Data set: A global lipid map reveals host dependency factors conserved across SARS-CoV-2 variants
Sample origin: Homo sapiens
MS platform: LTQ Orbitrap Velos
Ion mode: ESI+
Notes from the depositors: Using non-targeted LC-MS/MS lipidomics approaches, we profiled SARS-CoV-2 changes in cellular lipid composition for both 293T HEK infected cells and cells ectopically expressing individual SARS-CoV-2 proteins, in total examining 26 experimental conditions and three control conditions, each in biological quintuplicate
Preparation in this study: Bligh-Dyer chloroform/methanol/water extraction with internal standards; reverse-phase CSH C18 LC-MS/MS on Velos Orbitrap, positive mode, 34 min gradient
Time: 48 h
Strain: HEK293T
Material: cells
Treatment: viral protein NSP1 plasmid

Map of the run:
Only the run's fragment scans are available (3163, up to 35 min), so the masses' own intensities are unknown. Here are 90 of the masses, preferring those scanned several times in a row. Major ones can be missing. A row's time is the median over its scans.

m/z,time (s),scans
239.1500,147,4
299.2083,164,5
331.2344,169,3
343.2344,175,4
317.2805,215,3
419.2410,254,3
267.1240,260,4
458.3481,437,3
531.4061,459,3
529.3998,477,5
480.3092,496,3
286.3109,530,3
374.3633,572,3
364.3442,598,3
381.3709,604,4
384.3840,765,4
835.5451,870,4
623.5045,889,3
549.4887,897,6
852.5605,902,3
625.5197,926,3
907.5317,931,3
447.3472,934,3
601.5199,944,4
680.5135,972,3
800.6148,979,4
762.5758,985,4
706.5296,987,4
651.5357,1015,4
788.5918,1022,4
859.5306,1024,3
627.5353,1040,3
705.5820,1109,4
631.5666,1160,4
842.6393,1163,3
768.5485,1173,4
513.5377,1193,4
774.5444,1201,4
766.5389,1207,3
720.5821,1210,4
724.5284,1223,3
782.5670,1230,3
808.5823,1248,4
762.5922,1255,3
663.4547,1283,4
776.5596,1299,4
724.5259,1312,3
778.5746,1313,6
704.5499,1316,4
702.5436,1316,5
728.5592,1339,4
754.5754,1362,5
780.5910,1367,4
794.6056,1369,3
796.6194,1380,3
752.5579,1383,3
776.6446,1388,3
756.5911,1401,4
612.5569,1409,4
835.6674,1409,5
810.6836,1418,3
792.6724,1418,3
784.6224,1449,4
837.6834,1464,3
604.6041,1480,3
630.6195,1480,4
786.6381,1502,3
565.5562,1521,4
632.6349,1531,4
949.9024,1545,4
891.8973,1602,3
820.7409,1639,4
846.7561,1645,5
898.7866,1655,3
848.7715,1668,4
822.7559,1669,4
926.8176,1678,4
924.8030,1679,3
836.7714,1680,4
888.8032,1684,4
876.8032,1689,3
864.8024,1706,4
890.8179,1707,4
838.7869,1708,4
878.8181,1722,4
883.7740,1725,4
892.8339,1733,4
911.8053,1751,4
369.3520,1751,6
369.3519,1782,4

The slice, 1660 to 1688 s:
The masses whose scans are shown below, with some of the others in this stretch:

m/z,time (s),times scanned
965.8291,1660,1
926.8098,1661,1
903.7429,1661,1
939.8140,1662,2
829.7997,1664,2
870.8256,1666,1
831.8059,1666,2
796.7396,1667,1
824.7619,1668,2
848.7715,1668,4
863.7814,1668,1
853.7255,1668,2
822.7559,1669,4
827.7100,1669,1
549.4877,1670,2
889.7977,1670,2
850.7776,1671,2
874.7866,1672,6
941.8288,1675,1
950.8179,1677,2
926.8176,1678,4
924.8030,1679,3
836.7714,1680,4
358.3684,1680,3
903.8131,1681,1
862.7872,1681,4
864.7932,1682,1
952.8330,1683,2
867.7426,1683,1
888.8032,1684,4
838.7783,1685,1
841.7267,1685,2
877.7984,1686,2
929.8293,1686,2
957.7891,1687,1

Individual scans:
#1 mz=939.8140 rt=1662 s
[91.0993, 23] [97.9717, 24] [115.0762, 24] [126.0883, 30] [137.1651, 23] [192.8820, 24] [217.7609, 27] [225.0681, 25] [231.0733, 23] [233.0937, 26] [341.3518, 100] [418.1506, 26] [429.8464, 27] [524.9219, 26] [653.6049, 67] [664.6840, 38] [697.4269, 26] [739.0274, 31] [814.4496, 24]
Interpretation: Tentative composition C59H107N2O6+. This ion alone may not settle the call.

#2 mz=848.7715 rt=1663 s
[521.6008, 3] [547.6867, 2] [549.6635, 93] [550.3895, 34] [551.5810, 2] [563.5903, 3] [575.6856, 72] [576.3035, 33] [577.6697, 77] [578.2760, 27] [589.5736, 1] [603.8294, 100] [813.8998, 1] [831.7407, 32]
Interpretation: Tentative composition C53H102NO6+.

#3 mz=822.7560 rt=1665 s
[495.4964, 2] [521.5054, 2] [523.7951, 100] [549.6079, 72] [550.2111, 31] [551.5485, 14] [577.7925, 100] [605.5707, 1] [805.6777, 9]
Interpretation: The ion is C51H100NO6+. A better scan would help confirm this. Some main peaks are unassigned, so the spectrum may be mixed.

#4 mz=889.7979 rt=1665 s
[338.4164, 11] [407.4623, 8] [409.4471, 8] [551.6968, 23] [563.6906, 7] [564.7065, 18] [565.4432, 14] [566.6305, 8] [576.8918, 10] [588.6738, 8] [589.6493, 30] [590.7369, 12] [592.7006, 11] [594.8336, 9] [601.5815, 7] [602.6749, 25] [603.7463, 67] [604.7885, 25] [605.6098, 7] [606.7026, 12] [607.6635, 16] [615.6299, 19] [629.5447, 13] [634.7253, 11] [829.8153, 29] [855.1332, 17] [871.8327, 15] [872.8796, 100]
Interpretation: Tentative composition C55H105N2O6+. This ion alone may not settle the call.

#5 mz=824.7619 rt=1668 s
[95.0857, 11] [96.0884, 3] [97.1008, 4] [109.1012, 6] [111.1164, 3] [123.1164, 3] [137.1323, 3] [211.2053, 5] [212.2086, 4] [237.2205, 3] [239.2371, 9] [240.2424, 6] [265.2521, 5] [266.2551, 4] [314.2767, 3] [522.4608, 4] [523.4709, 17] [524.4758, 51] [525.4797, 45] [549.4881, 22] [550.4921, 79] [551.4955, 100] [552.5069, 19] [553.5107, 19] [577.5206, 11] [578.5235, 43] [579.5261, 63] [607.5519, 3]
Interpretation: Tentative composition C51H100NO6+. What was isolated is the M+2 isotope of that ion.

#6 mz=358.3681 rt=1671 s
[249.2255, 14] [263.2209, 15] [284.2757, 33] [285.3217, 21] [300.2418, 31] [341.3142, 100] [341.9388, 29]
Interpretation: Tentative composition C22H48NO2+. Some main peaks are unassigned, so the spectrum may be mixed.

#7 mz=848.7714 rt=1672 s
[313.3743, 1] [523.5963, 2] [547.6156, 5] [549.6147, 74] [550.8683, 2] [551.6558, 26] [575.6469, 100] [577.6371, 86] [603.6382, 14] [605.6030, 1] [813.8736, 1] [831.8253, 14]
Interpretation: Tentative composition C53H102NO6+. A better scan would help confirm this.

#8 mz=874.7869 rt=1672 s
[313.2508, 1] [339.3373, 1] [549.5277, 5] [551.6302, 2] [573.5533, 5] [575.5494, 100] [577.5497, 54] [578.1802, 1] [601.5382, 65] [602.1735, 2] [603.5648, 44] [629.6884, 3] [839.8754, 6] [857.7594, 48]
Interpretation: The ion is C55H104NO6+. A better scan would help confirm this.

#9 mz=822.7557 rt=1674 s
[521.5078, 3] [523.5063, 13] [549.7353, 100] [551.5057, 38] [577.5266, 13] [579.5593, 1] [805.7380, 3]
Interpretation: The ion is C51H100NO6+.

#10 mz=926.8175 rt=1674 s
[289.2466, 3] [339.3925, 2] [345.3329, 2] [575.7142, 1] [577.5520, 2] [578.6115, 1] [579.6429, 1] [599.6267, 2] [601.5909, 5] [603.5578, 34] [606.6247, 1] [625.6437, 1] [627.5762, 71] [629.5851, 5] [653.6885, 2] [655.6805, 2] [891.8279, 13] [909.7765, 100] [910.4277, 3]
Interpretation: Tentative composition C59H108NO6+.

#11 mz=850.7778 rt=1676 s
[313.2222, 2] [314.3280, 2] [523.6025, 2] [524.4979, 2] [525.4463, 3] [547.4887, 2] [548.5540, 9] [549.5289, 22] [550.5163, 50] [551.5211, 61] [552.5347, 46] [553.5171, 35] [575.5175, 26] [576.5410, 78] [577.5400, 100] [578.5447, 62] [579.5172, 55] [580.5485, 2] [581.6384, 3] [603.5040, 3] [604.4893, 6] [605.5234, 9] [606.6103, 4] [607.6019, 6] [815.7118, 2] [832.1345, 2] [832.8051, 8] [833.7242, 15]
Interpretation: Tentative composition C53H102NO6+. What was isolated is the M+2 isotope of that ion.

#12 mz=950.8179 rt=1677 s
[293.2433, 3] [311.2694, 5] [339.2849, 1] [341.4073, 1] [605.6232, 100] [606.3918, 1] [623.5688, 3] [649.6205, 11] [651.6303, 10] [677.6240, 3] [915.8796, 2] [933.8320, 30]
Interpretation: Tentative composition C61H108NO6+.
Annotated peaks:
605.6232 C41H81O2+
651.6303 C42H83O4+

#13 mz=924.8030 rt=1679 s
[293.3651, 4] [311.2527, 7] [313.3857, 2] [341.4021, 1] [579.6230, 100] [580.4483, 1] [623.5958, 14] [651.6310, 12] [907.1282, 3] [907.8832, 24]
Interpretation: Tentative composition C59H106NO6+.

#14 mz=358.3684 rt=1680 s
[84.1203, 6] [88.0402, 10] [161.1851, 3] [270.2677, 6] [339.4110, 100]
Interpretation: The ion is C22H48NO2+.

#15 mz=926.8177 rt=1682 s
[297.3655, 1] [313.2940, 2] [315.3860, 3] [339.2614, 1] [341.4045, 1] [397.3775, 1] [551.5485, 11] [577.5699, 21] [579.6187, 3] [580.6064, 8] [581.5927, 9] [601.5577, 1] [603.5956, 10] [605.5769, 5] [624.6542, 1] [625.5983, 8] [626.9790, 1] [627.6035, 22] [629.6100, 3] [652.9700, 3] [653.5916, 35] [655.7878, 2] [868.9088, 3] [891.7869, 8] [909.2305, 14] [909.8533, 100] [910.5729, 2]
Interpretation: The ion is C59H108NO6+. A better scan would help confirm this. Some main peaks are unassigned, so the spectrum may be mixed.

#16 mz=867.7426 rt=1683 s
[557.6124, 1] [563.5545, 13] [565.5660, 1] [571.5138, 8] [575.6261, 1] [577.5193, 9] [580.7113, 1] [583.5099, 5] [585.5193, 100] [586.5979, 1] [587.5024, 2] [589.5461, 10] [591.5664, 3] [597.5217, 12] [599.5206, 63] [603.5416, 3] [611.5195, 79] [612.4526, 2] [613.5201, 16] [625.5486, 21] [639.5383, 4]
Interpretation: The ion is C54H100NaO6+. A better scan would help confirm this.

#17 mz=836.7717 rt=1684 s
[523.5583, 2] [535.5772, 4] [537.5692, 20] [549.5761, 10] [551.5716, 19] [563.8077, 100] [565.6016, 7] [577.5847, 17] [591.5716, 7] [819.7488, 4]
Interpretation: Tentative composition C52H102NO6+. A better scan would help confirm this. Some main peaks are unassigned, so the spectrum may be mixed.

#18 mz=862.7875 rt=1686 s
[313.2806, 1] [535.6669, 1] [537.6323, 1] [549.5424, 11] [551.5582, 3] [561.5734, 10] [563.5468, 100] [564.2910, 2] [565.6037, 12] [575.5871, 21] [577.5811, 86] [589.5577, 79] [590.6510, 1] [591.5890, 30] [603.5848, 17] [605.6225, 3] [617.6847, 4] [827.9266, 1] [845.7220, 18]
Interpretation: The ion is C54H104NO6+. A better scan would help confirm this.

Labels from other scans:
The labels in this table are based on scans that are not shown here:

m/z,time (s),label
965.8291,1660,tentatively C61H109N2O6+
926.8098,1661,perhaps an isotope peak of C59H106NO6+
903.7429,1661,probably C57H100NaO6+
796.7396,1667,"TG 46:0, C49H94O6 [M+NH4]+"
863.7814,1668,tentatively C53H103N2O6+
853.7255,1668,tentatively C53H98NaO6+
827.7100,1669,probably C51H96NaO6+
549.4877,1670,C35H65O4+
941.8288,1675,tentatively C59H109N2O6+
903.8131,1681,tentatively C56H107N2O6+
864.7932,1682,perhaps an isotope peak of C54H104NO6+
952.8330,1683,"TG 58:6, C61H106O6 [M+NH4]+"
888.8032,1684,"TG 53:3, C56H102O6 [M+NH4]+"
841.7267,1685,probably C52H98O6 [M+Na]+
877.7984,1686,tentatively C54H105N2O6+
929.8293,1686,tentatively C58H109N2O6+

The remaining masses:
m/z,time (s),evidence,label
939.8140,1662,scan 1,tentatively C59H107N2O6+
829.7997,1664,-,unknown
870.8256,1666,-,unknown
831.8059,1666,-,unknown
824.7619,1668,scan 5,perhaps an isotope peak of C51H100NO6+
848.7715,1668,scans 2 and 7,tentatively C53H102NO6+
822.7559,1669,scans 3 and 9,probably C51H100NO6+ (the spectrum may be mixed)
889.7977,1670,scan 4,tentatively C55H105N2O6+
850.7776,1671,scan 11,perhaps an isotope peak of C53H102NO6+
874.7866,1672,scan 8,probably C55H104NO6+
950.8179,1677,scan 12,tentatively C61H108NO6+
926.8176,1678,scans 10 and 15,tentatively C59H108NO6+
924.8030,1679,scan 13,tentatively C59H106NO6+
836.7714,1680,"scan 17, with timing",probably [M+NH4]+ of the molecule that gives 841.7267 (C52H98O6)
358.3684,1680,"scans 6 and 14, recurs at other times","tentatively C22H48NO2+ (the spectrum may be mixed) (perhaps background, or a peak's tail)"
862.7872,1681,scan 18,probably C54H104NO6+
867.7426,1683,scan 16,probably C54H100NaO6+
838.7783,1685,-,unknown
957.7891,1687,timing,probably [M+Na]+ of the molecule that gives 952.8330 (TG 58:6)

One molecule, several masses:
- At 1683 s, 2 masses probably come from one molecule, TG 58:6 (C61H106O6): 952.8330 [M+NH4]+ and 957.7891 [M+Na]+.
- At 1685 s, 2 masses probably come from one molecule, C52H98O6: 841.7267 [M+Na]+ and 836.7714 [M+NH4]+.